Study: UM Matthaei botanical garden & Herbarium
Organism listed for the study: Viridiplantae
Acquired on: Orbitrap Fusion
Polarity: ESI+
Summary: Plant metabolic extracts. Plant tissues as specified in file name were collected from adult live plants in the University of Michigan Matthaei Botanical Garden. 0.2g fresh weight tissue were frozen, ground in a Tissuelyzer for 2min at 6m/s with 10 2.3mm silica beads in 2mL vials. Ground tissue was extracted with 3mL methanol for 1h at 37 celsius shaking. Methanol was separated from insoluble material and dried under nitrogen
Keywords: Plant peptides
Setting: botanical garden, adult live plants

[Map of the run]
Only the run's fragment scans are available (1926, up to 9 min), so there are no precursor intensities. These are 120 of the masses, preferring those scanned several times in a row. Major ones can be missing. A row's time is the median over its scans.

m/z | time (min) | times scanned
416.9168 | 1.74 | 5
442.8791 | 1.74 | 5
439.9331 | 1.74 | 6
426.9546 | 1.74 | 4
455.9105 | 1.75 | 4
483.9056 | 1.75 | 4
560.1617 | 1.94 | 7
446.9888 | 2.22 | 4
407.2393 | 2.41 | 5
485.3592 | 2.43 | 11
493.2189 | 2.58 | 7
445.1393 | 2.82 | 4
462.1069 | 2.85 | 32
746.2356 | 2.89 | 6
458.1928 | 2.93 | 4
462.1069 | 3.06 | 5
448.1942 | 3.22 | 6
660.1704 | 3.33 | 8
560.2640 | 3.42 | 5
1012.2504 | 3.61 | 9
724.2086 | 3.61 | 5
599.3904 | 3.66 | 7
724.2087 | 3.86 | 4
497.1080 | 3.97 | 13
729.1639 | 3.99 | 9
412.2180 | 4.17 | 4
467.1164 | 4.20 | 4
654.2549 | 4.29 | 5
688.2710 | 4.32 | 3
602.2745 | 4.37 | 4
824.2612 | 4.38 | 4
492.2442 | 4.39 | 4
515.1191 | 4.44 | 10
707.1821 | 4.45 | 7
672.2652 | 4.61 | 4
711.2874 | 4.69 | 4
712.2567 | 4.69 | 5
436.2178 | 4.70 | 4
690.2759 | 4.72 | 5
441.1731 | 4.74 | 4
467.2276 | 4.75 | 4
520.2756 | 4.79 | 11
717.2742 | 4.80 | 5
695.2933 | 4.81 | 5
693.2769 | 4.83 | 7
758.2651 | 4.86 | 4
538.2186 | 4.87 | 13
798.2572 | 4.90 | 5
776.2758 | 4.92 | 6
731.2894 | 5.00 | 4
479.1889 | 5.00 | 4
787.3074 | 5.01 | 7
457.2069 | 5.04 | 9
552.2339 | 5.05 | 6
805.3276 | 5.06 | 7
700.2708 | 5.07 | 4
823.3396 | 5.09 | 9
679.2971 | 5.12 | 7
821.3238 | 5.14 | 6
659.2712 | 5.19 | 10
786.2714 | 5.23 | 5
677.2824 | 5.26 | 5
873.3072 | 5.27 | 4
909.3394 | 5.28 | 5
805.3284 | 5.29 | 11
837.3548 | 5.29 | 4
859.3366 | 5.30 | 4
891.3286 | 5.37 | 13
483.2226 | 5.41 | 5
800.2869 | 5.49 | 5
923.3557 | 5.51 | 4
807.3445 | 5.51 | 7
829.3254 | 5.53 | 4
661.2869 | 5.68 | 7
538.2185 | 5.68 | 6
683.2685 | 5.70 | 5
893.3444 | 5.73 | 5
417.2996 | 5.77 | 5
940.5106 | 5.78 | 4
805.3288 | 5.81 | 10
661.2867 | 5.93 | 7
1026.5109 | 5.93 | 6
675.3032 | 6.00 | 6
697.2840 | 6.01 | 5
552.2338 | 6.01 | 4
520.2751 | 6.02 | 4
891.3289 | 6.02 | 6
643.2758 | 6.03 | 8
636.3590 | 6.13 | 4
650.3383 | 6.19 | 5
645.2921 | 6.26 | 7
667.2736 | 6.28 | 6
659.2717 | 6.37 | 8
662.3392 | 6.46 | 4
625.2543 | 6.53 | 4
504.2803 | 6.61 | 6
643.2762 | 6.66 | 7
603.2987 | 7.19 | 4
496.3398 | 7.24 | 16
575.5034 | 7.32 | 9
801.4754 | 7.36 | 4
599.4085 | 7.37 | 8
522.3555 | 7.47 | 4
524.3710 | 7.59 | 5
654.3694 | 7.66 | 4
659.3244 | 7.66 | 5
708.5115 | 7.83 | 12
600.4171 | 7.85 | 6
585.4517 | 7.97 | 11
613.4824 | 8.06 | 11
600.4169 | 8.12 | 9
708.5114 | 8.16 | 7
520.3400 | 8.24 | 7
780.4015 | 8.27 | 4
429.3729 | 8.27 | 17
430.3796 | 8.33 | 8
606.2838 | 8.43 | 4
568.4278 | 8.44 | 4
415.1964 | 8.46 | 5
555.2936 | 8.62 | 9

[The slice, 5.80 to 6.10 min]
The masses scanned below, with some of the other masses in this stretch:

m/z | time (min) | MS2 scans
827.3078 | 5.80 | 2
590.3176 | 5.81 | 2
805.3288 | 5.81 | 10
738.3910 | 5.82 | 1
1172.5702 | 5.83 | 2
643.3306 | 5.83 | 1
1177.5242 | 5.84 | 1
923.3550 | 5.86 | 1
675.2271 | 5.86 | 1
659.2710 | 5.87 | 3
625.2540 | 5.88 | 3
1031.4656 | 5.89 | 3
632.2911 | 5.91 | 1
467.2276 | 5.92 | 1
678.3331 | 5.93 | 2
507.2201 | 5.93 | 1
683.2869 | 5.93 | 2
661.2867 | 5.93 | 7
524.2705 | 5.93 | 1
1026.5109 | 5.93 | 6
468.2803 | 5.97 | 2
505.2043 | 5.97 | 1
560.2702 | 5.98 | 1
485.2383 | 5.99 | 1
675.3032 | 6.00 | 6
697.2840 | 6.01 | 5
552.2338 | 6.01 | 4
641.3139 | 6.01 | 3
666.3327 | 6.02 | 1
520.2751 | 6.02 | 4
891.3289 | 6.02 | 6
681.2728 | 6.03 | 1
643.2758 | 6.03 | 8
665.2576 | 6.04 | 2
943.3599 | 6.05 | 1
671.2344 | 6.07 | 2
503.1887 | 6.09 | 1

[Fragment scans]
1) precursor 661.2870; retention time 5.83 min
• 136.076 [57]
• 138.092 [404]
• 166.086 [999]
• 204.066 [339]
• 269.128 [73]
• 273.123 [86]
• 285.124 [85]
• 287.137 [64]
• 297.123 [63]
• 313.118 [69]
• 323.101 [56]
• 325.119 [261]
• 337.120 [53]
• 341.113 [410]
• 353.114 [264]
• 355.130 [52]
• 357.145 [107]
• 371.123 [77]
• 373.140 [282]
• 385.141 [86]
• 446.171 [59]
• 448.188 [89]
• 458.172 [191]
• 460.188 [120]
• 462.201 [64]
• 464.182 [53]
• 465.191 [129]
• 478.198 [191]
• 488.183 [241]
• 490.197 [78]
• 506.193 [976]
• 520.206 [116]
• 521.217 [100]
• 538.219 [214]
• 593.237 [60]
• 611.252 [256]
Likely formula C35H40N4O9 ([M+H]+, ion C35H41N4O9+).
Peak formulas, by exact mass: m/z 136.076 C8H10NO+; m/z 138.092 C8H12NO+; m/z 166.086 C9H12NO2+; m/z 204.066 C11H10NO3+; m/z 269.128 C16H17N2O2+; m/z 273.123 C15H17N2O3+; m/z 285.124 C16H17N2O3+; m/z 297.123 C17H17N2O3+; m/z 313.118 C17H17N2O4+; m/z 325.119 C18H17N2O4+; m/z 337.120 C19H17N2O4+; m/z 341.113 C18H17N2O5+; m/z 353.114 C19H17N2O5+; m/z 355.130 C19H19N2O5+; m/z 357.145 C19H21N2O5+; m/z 371.123 C19H19N2O6+; m/z 373.140 C19H21N2O6+; m/z 385.141 C20H21N2O6+; m/z 446.171 C25H24N3O5+; m/z 448.188 C25H26N3O5+; m/z 458.172 C26H24N3O5+; m/z 460.188 C26H26N3O5+; m/z 464.182 C25H26N3O6+ (C10H15NO3 lost); m/z 465.191 C27H29O7+ (C8H12N4O2 lost); m/z 478.198 C26H28N3O6+ (C9H13NO3 lost); m/z 488.183 C27H26N3O6+ (C8H15NO3 lost); m/z 490.197 C27H28N3O6+ (C8H13NO3 lost); m/z 506.193 C27H28N3O7+ (C8H13NO2 lost); m/z 538.219 C28H32N3O8+ (C7H9NO lost); m/z 611.252 C34H35N4O7+

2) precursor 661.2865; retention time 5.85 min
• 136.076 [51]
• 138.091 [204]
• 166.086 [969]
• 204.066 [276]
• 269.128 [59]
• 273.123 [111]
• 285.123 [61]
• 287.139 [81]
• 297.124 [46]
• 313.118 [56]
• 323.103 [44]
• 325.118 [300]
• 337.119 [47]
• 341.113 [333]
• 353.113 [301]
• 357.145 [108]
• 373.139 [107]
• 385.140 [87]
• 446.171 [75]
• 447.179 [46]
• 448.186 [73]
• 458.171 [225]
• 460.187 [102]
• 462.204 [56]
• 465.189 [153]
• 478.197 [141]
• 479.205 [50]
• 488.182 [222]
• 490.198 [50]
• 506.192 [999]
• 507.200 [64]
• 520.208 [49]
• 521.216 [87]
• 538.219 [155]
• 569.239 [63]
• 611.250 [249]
Likely formula C35H40N4O9 ([M+H]+, ion C35H41N4O9+).
Peak formulas, by exact mass: m/z 136.076 C8H10NO+; m/z 138.091 C8H12NO+; m/z 166.086 C9H12NO2+; m/z 204.066 C11H10NO3+; m/z 269.128 C16H17N2O2+; m/z 273.123 C15H17N2O3+; m/z 285.123 C16H17N2O3+; m/z 287.139 C16H19N2O3+; m/z 297.124 C17H17N2O3+; m/z 313.118 C17H17N2O4+; m/z 323.103 C18H15N2O4+; m/z 325.118 C18H17N2O4+; m/z 337.119 C19H17N2O4+; m/z 341.113 C18H17N2O5+; m/z 353.113 C19H17N2O5+; m/z 357.145 C19H21N2O5+; m/z 373.139 C19H21N2O6+; m/z 385.140 C20H21N2O6+; m/z 446.171 C25H24N3O5+; m/z 448.186 C25H26N3O5+; m/z 458.171 C26H24N3O5+; m/z 460.187 C26H26N3O5+; m/z 465.189 C25H27N3O6+•; m/z 478.197 C26H28N3O6+ (C9H13NO3 lost); m/z 488.182 C27H26N3O6+ (C8H15NO3 lost); m/z 490.198 C27H28N3O6+ (C8H13NO3 lost); m/z 506.192 C27H28N3O7+ (C8H13NO2 lost); m/z 520.208 C28H30N3O7+ (C7H11NO2 lost); m/z 538.219 C28H32N3O8+ (C7H9NO lost); m/z 569.239 C32H33N4O6+ (C3H8O3 lost); m/z 611.250 C34H35N4O7+

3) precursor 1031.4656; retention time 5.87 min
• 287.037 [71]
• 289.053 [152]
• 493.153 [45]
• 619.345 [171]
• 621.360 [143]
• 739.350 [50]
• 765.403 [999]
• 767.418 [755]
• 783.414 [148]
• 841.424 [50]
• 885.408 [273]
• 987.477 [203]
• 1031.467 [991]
Likely Nicotianoside IV, C=CC(C)(CCC=C(C)CCC=C(C)CCC=C(C)COC1OC(CO)C(OC2OC(C)C(O)C(O)C2O)C(O)C1O)OC1OC(COC(=O)CC(=O)O)C(OC2OC(C)C(O)C(O)C2O)C(O)C1O or a close isomer (C47H76O23, [M+Na]+).
Peak formulas, by exact mass: m/z 287.037 C9H12NaO9+; m/z 289.053 C9H14NaO9+; m/z 493.153 C18H30NaO14+; m/z 619.345 C32H52NaO10+; m/z 621.360 C32H54NaO10+; m/z 739.350 C35H56NaO15+; m/z 765.403 C38H62NaO14+; m/z 767.418 C38H64NaO14+; m/z 783.414 C38H64NaO15+; m/z 841.424 C42H65O17+ (C5H11NaO6 lost); m/z 885.408 C41H66NaO19+ (C6H10O4 lost); m/z 987.477 C46H76NaO21+ (CO2 lost); m/z 1031.467 C47H76NaO23+ precursor

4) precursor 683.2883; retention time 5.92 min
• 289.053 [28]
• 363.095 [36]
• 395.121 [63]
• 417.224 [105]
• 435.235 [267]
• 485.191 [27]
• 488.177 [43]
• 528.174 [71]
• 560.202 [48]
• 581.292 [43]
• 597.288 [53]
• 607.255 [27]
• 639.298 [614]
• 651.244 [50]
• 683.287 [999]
Likely formula C31H48O15 ([M+Na]+, ion C31H48NaO15+).
Peak formulas, by exact mass: m/z 289.053 C9H14NaO9+; m/z 435.235 C22H36NaO7+; m/z 597.288 C28H46NaO12+ (C3H2O3 lost); m/z 639.298 C30H48NaO13+ (CO2 lost); m/z 683.287 C31H48NaO15+ precursor

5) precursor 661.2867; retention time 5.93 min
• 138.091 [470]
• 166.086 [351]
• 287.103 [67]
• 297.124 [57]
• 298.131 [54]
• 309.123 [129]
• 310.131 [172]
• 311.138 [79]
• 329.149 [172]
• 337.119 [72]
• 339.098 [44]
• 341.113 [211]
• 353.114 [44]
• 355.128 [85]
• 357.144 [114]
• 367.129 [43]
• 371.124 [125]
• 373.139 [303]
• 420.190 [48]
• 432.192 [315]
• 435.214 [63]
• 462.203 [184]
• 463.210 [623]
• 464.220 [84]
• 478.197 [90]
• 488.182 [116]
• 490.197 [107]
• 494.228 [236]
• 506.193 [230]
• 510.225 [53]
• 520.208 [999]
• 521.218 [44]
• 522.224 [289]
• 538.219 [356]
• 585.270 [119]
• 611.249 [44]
Likely formula C35H40N4O9 ([M+H]+, ion C35H41N4O9+).
Peak formulas, by exact mass: m/z 138.091 C8H12NO+; m/z 166.086 C9H12NO2+; m/z 287.103 C15H15N2O4+; m/z 297.124 C17H17N2O3+; m/z 309.123 C18H17N2O3+; m/z 310.131 C18H18N2O3+•; m/z 329.149 C18H21N2O4+; m/z 337.119 C19H17N2O4+; m/z 339.098 C18H15N2O5+; m/z 341.113 C18H17N2O5+; m/z 353.114 C19H17N2O5+; m/z 355.128 C19H19N2O5+; m/z 357.144 C19H21N2O5+; m/z 367.129 C20H19N2O5+; m/z 371.124 C19H19N2O6+; m/z 373.139 C19H21N2O6+; m/z 432.192 C25H26N3O4+; m/z 435.214 C22H31N2O7+; m/z 462.203 C26H28N3O5+ (C9H13NO4 lost); m/z 463.210 C26H29N3O5+•; m/z 478.197 C26H28N3O6+ (C9H13NO3 lost); m/z 488.182 C27H26N3O6+ (C8H15NO3 lost); m/z 490.197 C27H28N3O6+ (C8H13NO3 lost); m/z 494.228 C27H32N3O6+ (C8H9NO3 lost); m/z 506.193 C27H28N3O7+ (C8H13NO2 lost); m/z 510.225 C27H32N3O7+ (C8H9NO2 lost); m/z 520.208 C28H30N3O7+ (C7H11NO2 lost); m/z 521.218 C30H33O8+ (C5H8N4O lost); m/z 522.224 C28H32N3O7+ (C7H9NO2 lost); m/z 538.219 C28H32N3O8+ (C7H9NO lost); m/z 585.270 C33H37N4O6+ (C2H4O3 lost); m/z 611.249 C34H35N4O7+

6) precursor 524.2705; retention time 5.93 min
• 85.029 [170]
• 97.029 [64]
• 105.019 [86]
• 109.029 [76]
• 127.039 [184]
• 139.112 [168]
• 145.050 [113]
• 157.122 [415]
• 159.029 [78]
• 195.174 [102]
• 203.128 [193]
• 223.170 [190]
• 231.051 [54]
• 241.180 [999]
Likely formula C23H38O12 ([M+NH4]+, ion C23H42NO12+).
Peak formulas, by exact mass: m/z 85.029 C4H5O2+; m/z 97.029 C5H5O2+; m/z 105.019 C3H5O4+; m/z 109.029 C6H5O2+; m/z 127.039 C6H7O3+; m/z 139.112 C9H15O+; m/z 145.050 C6H9O4+; m/z 157.122 C9H17O2+; m/z 159.029 C6H7O5+; m/z 195.174 C13H23O+; m/z 203.128 C10H19O4+; m/z 223.170 C14H23O2+; m/z 231.051 C9H11O7+; m/z 241.180 C14H25O3+

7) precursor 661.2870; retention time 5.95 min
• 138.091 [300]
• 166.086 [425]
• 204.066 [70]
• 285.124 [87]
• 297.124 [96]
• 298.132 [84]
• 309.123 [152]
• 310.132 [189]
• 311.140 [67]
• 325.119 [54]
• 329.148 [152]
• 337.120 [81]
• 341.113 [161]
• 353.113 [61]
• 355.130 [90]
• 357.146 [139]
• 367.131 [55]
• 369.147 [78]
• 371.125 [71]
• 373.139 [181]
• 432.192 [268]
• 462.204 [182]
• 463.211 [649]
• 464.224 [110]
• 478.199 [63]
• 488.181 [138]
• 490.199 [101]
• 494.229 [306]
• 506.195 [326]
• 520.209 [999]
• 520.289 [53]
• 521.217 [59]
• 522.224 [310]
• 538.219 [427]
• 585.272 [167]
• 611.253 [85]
Likely formula C35H40N4O9 ([M+H]+, ion C35H41N4O9+).
Peak formulas, by exact mass: m/z 138.091 C8H12NO+; m/z 166.086 C9H12NO2+; m/z 204.066 C11H10NO3+; m/z 285.124 C16H17N2O3+; m/z 297.124 C17H17N2O3+; m/z 309.123 C18H17N2O3+; m/z 310.132 C18H18N2O3+•; m/z 311.140 C18H19N2O3+; m/z 325.119 C18H17N2O4+; m/z 329.148 C15H23NO7+•; m/z 337.120 C19H17N2O4+; m/z 341.113 C18H17N2O5+; m/z 353.113 C19H17N2O5+; m/z 355.130 C19H19N2O5+; m/z 357.146 C19H21N2O5+; m/z 367.131 C20H19N2O5+; m/z 371.125 C19H19N2O6+; m/z 373.139 C19H21N2O6+; m/z 432.192 C25H26N3O4+; m/z 462.204 C26H28N3O5+ (C9H13NO4 lost); m/z 464.224 C31H30NO3+ (C4H11N3O6 lost); m/z 488.181 C24H28N2O9+•; m/z 490.199 C27H28N3O6+ (C8H13NO3 lost); m/z 494.229 C27H32N3O6+ (C8H9NO3 lost); m/z 506.195 C29H30O8+•; m/z 520.209 C28H30N3O7+ (C7H11NO2 lost); m/z 521.217 C30H33O8+ (C5H8N4O lost); m/z 522.224 C28H32N3O7+ (C7H9NO2 lost); m/z 538.219 C28H32N3O8+ (C7H9NO lost); m/z 585.272 C33H37N4O6+ (C2H4O3 lost)

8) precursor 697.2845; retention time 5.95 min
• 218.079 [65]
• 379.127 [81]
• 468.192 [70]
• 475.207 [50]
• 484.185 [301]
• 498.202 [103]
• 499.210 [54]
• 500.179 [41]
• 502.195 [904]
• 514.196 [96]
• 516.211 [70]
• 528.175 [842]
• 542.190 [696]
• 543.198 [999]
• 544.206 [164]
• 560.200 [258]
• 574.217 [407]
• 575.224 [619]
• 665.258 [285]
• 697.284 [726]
Likely formula C36H42N4O9 ([M+Na]+, ion C36H42N4NaO9+). Likely class: Tetrapyrroles and derivatives.
Peak formulas, by exact mass: m/z 218.079 C10H13NNaO3+; m/z 379.127 C19H20N2NaO5+; m/z 468.192 C28H26N3O4+; m/z 484.185 C26H27N3NaO5+; m/z 498.202 C29H28N3O5+ (C7H14NNaO4 lost); m/z 500.179 C26H27N3NaO6+ (C10H15NO3 lost); m/z 502.195 C26H29N3NaO6+ (C10H13NO3 lost); m/z 514.196 C27H29N3NaO6+ (C9H13NO3 lost); m/z 516.211 C27H31N3NaO6+ (C9H11NO3 lost); m/z 528.175 C27H27N3NaO7+ (C9H15NO2 lost); m/z 542.190 C28H29N3NaO7+ (C8H13NO2 lost); m/z 543.198 C28H30N3NaO7+•; m/z 544.206 C28H31N3NaO7+ (C8H11NO2 lost); m/z 560.200 C28H31N3NaO8+ (C8H11NO lost); m/z 574.217 C29H33N3NaO8+ (C7H9NO lost); m/z 665.258 C35H38N4NaO8+ (CH4O lost); m/z 697.284 C36H42N4NaO9+ precursor

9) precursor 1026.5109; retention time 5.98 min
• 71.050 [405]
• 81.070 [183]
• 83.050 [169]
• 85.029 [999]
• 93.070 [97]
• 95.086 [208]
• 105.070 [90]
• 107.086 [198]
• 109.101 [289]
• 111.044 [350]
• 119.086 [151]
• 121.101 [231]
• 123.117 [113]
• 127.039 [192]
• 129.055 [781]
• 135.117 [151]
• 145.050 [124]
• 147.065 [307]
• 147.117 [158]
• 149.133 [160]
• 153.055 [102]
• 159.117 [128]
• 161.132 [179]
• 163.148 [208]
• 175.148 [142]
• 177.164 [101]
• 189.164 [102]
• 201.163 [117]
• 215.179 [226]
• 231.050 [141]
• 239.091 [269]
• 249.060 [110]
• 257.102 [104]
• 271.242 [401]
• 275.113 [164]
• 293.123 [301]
Elutes with scan 3, and the two masses fit one molecule, C47H76O23, as [M+Na]+ there and [M+NH4]+ here. Without that clue: [M+NH4]+ of C47H76O23; a weak lead is C=CC(C)(CCC=C(C)CCC=C(C)CCC=C(C)COC1OC(COC(=O)CC(=O)O)C(OC2OC(C)C(O)C(O)C2O)C(O)C1O)OC1OC(CO)C(OC2OC(C)C(O)C(O)C2O)C(O)C1O or something close to it. Likely class: Prenol lipids.
Structure candidates for C47H76O23 [M+NH4]+, most likely first: C=CC(C)(CCC=C(C)CCC=C(C)CCC=C(C)COC1OC(COC(=O)CC(=O)O)C(OC2OC(C)C(O)C(O)C2O)C(O)C1O)OC1OC(CO)C(OC2OC(C)C(O)C(O)C2O)C(O)C1O, p=0.40; Nicotianoside IV, C=CC(C)(CCC=C(C)CCC=C(C)CCC=C(C)COC1OC(CO)C(OC2OC(C)C(O)C(O)C2O)C(O)C1O)OC1OC(COC(=O)CC(=O)O)C(OC2OC(C)C(O)C(O)C2O)C(O)C1O, p=0.14; none of these, p=0.46
Peak formulas, by exact mass: m/z 71.050 C4H7O+; m/z 81.070 C6H9+; m/z 83.050 C5H7O+; m/z 85.029 C4H5O2+; m/z 93.070 C7H9+; m/z 95.086 C7H11+; m/z 105.070 C8H9+; m/z 107.086 C8H11+; m/z 109.101 C8H13+; m/z 111.044 C6H7O2+; m/z 119.086 C9H11+; m/z 121.101 C9H13+; m/z 123.117 C9H15+; m/z 127.039 C6H7O3+; m/z 129.055 C6H9O3+; m/z 135.117 C10H15+; m/z 145.050 C6H9O4+; m/z 147.065 C6H11O4+; m/z 147.117 C11H15+; m/z 149.133 C11H17+; m/z 153.055 C8H9O3+; m/z 159.117 C12H15+; m/z 161.132 C12H17+; m/z 163.148 C12H19+; m/z 175.148 C13H19+; m/z 177.164 C13H21+; m/z 189.164 C14H21+; m/z 215.179 C16H23+; m/z 231.050 C9H11O7+; m/z 239.091 C12H15O5+; m/z 257.102 C12H17O6+; m/z 271.242 C20H31+; m/z 275.113 C12H19O7+; m/z 293.123 C12H21O8+

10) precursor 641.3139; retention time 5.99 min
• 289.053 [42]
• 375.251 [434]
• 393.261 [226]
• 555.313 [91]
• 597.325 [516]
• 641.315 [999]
Likely formula C30H50O13 ([M+Na]+, ion C30H50NaO13+).
Peak formulas, by exact mass: m/z 289.053 C9H14NaO9+; m/z 375.251 C21H36NaO4+; m/z 393.261 C21H38NaO5+; m/z 555.313 C27H48NaO10+ (C3H2O3 lost); m/z 597.325 C29H50NaO11+ (CO2 lost); m/z 641.315 C30H50NaO13+ precursor

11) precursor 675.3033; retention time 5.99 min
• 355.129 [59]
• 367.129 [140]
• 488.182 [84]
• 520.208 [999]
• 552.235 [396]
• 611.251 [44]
Elutes with scan 8, and the two masses fit one molecule, C36H42N4O9, as [M+Na]+ there and [M+H]+ here. That would make the ion C36H43N4O9+.
Peak formulas, by exact mass: m/z 355.129 C19H19N2O5+; m/z 367.129 C20H19N2O5+; m/z 488.182 C27H26N3O6+ (C9H17NO3 lost); m/z 520.208 C28H30N3O7+ (C8H13NO2 lost); m/z 552.235 C29H34N3O8+ (C7H9NO lost); m/z 611.251 C34H35N4O7+

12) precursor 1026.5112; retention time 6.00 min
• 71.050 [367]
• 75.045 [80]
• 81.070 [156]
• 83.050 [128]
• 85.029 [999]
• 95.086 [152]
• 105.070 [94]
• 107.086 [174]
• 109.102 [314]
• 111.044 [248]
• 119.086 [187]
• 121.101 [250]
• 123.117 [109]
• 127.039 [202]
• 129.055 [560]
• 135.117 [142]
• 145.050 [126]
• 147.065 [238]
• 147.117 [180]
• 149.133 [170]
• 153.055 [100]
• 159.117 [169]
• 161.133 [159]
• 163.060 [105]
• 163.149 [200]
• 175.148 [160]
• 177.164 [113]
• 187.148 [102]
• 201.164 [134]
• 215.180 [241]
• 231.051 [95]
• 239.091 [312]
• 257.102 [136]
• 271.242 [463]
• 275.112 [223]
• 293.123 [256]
Appears at about the same time as scan 3, and the two masses fit one molecule, C47H76O23, as [M+Na]+ there and [M+NH4]+ here. From this scan alone: [M+NH4]+ of C47H76O23; a weak lead is C=CC(C)(CCC=C(C)CCC=C(C)CCC=C(C)COC1OC(COC(=O)CC(=O)O)C(OC2OC(C)C(O)C(O)C2O)C(O)C1O)OC1OC(CO)C(OC2OC(C)C(O)C(O)C2O)C(O)C1O or something close to it. Likely class: Prenol lipids.
Structure candidates for C47H76O23 [M+NH4]+, most likely first: C=CC(C)(CCC=C(C)CCC=C(C)CCC=C(C)COC1OC(COC(=O)CC(=O)O)C(OC2OC(C)C(O)C(O)C2O)C(O)C1O)OC1OC(CO)C(OC2OC(C)C(O)C(O)C2O)C(O)C1O, p=0.40; Nicotianoside IV, C=CC(C)(CCC=C(C)CCC=C(C)CCC=C(C)COC1OC(CO)C(OC2OC(C)C(O)C(O)C2O)C(O)C1O)OC1OC(COC(=O)CC(=O)O)C(OC2OC(C)C(O)C(O)C2O)C(O)C1O, p=0.14; none of these, p=0.46
Peak formulas, by exact mass: m/z 71.050 C4H7O+; m/z 75.045 C3H7O2+; m/z 81.070 C6H9+; m/z 83.050 C5H7O+; m/z 85.029 C4H5O2+; m/z 95.086 C7H11+; m/z 105.070 C8H9+; m/z 107.086 C8H11+; m/z 109.102 C8H13+; m/z 111.044 C6H7O2+; m/z 119.086 C9H11+; m/z 121.101 C9H13+; m/z 123.117 C9H15+; m/z 127.039 C6H7O3+; m/z 129.055 C6H9O3+; m/z 135.117 C10H15+; m/z 145.050 C6H9O4+; m/z 147.065 C6H11O4+; m/z 147.117 C11H15+; m/z 149.133 C11H17+; m/z 153.055 C8H9O3+; m/z 159.117 C12H15+; m/z 161.133 C12H17+; m/z 163.060 C6H11O5+; m/z 163.149 C12H19+; m/z 175.148 C13H19+; m/z 177.164 C13H21+; m/z 187.148 C14H19+; m/z 201.164 C15H21+; m/z 215.180 C16H23+; m/z 231.051 C9H11O7+; m/z 239.091 C12H15O5+; m/z 257.102 C12H17O6+; m/z 271.242 C20H31+; m/z 275.112 C12H19O7+; m/z 293.123 C12H21O8+

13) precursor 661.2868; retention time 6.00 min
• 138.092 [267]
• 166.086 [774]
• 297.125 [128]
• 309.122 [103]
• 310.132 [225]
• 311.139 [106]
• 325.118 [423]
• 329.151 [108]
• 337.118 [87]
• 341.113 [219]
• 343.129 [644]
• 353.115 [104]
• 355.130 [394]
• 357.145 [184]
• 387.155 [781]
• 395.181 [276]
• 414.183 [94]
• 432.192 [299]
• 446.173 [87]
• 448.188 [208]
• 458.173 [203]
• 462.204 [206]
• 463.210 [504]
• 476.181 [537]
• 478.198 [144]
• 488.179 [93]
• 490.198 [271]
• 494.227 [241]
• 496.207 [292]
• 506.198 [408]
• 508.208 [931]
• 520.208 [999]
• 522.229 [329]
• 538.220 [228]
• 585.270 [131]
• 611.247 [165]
Likely formula C35H40N4O9 ([M+H]+, ion C35H41N4O9+).
Peak formulas, by exact mass: m/z 138.092 C8H12NO+; m/z 166.086 C9H12NO2+; m/z 310.132 C18H18N2O3+•; m/z 311.139 C18H19N2O3+; m/z 325.118 C18H17N2O4+; m/z 329.151 C18H21N2O4+; m/z 337.118 C19H17N2O4+; m/z 343.129 C18H19N2O5+; m/z 353.115 C19H17N2O5+; m/z 355.130 C19H19N2O5+; m/z 357.145 C19H21N2O5+; m/z 387.155 C20H23N2O6+; m/z 395.181 C19H27N2O7+; m/z 432.192 C25H26N3O4+; m/z 448.188 C25H26N3O5+; m/z 463.210 C26H29N3O5+•; m/z 476.181 C26H26N3O6+ (C9H15NO3 lost); m/z 478.198 C26H28N3O6+ (C9H13NO3 lost); m/z 490.198 C27H28N3O6+ (C8H13NO3 lost); m/z 494.227 C24H34N2O9+•; m/z 506.198 C32H28NO5+; m/z 508.208 C27H30N3O7+ (C8H11NO2 lost); m/z 520.208 C28H30N3O7+ (C7H11NO2 lost); m/z 522.229 C33H32NO5+ (C2H9N3O4 lost); m/z 538.220 C28H32N3O8+ (C7H9NO lost); m/z 585.270 C33H37N4O6+ (C2H4O3 lost)

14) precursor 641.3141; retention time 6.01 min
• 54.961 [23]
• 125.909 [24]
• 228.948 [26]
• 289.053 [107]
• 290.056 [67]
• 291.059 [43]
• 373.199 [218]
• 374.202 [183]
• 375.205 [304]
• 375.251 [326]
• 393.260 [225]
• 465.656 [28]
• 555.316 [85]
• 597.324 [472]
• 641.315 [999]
Likely formula C30H50O13 ([M+Na]+, ion C30H50NaO13+). A better scan would help confirm this.
Peak formulas, by exact mass: m/z 289.053 C9H14NaO9+; m/z 373.199 C20H30NaO5+; m/z 375.251 C21H36NaO4+; m/z 555.316 C27H48NaO10+ (C3H2O3 lost); m/z 597.324 C29H50NaO11+ (CO2 lost); m/z 641.315 C30H50NaO13+ precursor

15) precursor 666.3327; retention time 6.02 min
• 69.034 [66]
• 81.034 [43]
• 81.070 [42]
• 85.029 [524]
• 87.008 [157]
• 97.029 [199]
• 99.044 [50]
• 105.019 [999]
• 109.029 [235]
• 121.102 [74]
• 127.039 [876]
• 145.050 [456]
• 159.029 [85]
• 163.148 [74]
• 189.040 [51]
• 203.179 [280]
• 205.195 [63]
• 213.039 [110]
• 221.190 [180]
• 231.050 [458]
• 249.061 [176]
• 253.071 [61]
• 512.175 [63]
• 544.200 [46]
Best ion formula, uncertain: C30H52NO15+. This ion alone may not settle the call.
Peak formulas, by exact mass: m/z 69.034 C4H5O+; m/z 81.034 C5H5O+; m/z 81.070 C6H9+; m/z 85.029 C4H5O2+; m/z 87.008 C3H3O3+; m/z 97.029 C5H5O2+; m/z 99.044 C5H7O2+; m/z 105.019 C3H5O4+; m/z 109.029 C6H5O2+; m/z 121.102 C9H13+; m/z 127.039 C6H7O3+; m/z 145.050 C6H9O4+; m/z 159.029 C6H7O5+; m/z 163.148 C12H19+; m/z 189.040 C7H9O6+; m/z 203.179 C15H23+; m/z 205.195 C15H25+; m/z 213.039 C9H9O6+; m/z 221.190 C15H25O+; m/z 231.050 C9H11O7+; m/z 249.061 C9H13O8+; m/z 253.071 C12H13O6+

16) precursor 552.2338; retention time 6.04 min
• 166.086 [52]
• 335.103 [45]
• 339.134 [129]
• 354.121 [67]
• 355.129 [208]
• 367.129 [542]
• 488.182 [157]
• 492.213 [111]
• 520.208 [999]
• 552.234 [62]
Likely formula C29H33N3O8 ([M+H]+, ion C29H34N3O8+).
Peak formulas, by exact mass: m/z 166.086 C9H12NO2+; m/z 335.103 C19H15N2O4+; m/z 339.134 C19H19N2O4+; m/z 355.129 C19H19N2O5+ (C10H15NO3 lost); m/z 367.129 C20H19N2O5+ (C9H15NO3 lost); m/z 488.182 C27H26N3O6+; m/z 492.213 C27H30N3O6+ (C2H4O2 lost); m/z 520.208 C28H30N3O7+ (CH4O lost); m/z 552.234 C29H34N3O8+ precursor

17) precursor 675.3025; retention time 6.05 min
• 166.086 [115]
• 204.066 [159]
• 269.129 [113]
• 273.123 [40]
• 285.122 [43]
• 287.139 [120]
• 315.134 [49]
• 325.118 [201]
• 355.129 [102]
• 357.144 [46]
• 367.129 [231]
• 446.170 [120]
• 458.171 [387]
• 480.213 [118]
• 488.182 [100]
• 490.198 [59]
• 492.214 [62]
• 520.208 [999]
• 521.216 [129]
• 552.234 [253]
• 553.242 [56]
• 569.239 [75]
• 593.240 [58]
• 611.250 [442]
Comes out with scan 8, and the two masses fit one molecule, C36H42N4O9, as [M+Na]+ there and [M+H]+ here. So this ion is probably C36H43N4O9+.
Peak formulas, by exact mass: m/z 166.086 C9H12NO2+; m/z 204.066 C11H10NO3+; m/z 269.129 C16H17N2O2+; m/z 273.123 C15H17N2O3+; m/z 287.139 C16H19N2O3+; m/z 315.134 C17H19N2O4+; m/z 325.118 C18H17N2O4+; m/z 355.129 C19H19N2O5+; m/z 357.144 C19H21N2O5+; m/z 367.129 C20H19N2O5+; m/z 446.170 C25H24N3O5+; m/z 458.171 C26H24N3O5+; m/z 480.213 C26H30N3O6+ (C10H13NO3 lost); m/z 488.182 C27H26N3O6+ (C9H17NO3 lost); m/z 490.198 C27H28N3O6+ (C9H15NO3 lost); m/z 492.214 C27H30N3O6+ (C9H13NO3 lost); m/z 520.208 C28H30N3O7+ (C8H13NO2 lost); m/z 552.234 C29H34N3O8+ (C7H9NO lost); m/z 569.239 C32H33N4O6+ (C4H10O3 lost); m/z 593.240 C34H33N4O6+; m/z 611.250 C34H35N4O7+

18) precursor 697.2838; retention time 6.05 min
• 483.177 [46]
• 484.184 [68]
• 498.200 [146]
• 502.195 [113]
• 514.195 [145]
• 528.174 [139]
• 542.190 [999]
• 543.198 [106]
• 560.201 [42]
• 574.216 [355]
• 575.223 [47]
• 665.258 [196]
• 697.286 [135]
Likely formula C36H42N4O9 ([M+Na]+, ion C36H42N4NaO9+). Likely class: Tetrapyrroles and derivatives.
Peak formulas, by exact mass: m/z 483.177 C25H27N2O8+; m/z 484.184 C26H27N3NaO5+; m/z 498.200 C27H29N3NaO5+ (C9H13NO4 lost); m/z 502.195 C26H29N3NaO6+ (C10H13NO3 lost); m/z 514.195 C27H29N3NaO6+ (C9H13NO3 lost); m/z 528.174 C27H27N3NaO7+ (C9H15NO2 lost); m/z 542.190 C28H29N3NaO7+ (C8H13NO2 lost); m/z 543.198 C28H30N3NaO7+•; m/z 560.201 C28H31N3NaO8+ (C8H11NO lost); m/z 574.216 C29H33N3NaO8+ (C7H9NO lost); m/z 665.258 C35H38N4NaO8+ (CH4O lost); m/z 697.286 C36H42N4NaO9+ precursor

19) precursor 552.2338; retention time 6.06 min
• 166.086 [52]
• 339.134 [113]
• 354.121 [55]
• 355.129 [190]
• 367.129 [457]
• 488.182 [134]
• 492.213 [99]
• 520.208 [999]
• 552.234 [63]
Likely formula C29H33N3O8 ([M+H]+, ion C29H34N3O8+).
Peak formulas, by exact mass: m/z 166.086 C9H12NO2+; m/z 339.134 C19H19N2O4+; m/z 355.129 C19H19N2O5+ (C10H15NO3 lost); m/z 367.129 C20H19N2O5+ (C9H15NO3 lost); m/z 488.182 C27H26N3O6+; m/z 492.213 C27H30N3O6+ (C2H4O2 lost); m/z 520.208 C28H30N3O7+ (CH4O lost); m/z 552.234 C29H34N3O8+ precursor

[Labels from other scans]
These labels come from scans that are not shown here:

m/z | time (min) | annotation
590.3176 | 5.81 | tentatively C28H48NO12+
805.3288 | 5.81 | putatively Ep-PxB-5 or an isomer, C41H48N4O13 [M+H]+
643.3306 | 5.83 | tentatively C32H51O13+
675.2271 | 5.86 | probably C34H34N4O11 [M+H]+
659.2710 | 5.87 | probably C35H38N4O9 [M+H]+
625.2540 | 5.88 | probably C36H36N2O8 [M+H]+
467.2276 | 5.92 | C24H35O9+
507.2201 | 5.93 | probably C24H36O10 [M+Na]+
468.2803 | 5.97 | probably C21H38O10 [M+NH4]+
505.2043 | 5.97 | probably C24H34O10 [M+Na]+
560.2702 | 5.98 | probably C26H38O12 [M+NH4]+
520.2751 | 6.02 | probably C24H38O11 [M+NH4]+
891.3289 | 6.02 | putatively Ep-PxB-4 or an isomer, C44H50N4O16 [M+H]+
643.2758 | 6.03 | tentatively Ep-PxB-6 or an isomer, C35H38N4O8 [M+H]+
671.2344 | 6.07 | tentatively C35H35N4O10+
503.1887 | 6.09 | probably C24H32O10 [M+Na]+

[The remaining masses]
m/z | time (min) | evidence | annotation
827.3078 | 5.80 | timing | probably [M+Na]+ of the molecule that gives 805.3288 (putatively Ep-PxB-5 or an isomer)
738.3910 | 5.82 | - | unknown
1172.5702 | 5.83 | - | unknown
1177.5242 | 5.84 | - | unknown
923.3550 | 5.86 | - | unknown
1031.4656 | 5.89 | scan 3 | likely Nicotianoside IV or an isomer, C47H76O23 [M+Na]+
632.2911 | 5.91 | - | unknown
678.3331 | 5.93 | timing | probably [M+NH4]+ of the molecule that gives 683.2869 (C31H48O15)
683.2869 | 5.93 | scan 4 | probably C31H48O15 [M+Na]+
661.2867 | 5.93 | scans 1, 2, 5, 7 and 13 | probably C35H40N4O9 [M+H]+
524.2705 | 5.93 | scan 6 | probably C23H38O12 [M+NH4]+
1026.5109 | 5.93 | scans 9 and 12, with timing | tentatively C=CC(C)(CCC=C(C)CCC=C(C)CCC=C(C)COC1OC(COC(=O)CC(=O)O)C(OC2OC(C)C(O)C(O)C2O)C(O)C1O)OC1OC(CO)C(OC2OC(C)C(O)C(O)C2O)C(O)C1O or an isomer, C47H76O23 [M+NH4]+, though it may just be [M+NH4]+ of the molecule that gives 1031.4656 (likely Nicotianoside IV or an isomer)
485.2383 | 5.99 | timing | probably [M+H]+ of the molecule that gives 507.2201 (C24H36O10)
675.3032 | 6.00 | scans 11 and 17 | probably C36H42N4O9 [M+H]+
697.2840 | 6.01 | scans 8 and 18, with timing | probably [M+Na]+ of the molecule that gives 675.3032 (C36H42N4O9)
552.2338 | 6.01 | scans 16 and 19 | probably C29H33N3O8 [M+H]+
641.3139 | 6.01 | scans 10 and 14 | probably C30H50O13 [M+Na]+
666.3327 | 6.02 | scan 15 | tentatively C30H52NO15+
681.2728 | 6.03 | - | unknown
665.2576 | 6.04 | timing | probably [M+Na]+ of the molecule that gives 643.2758 (tentatively Ep-PxB-6 or an isomer)
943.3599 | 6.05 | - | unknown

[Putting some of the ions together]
- At 5.81 min, 2 masses probably come from one molecule, putatively Ep-PxB-5 or an isomer (C41H48N4O13): 805.3288 [M+H]+ and 827.3078 [M+Na]+.
- At 5.93 min, 2 masses probably come from one molecule, C24H36O10: 507.2201 [M+Na]+ and 485.2383 [M+H]+.
- At 5.93 min, 2 masses probably come from one molecule, C31H48O15: 683.2869 [M+Na]+ and 678.3331 [M+NH4]+.
- At 6.00 min, 2 masses probably come from one molecule, C36H42N4O9: 675.3032 [M+H]+ and 697.2840 [M+Na]+.
- At 6.03 min, 2 masses probably come from one molecule, tentatively Ep-PxB-6 or an isomer (C35H38N4O8): 643.2758 [M+H]+ and 665.2576 [M+Na]+.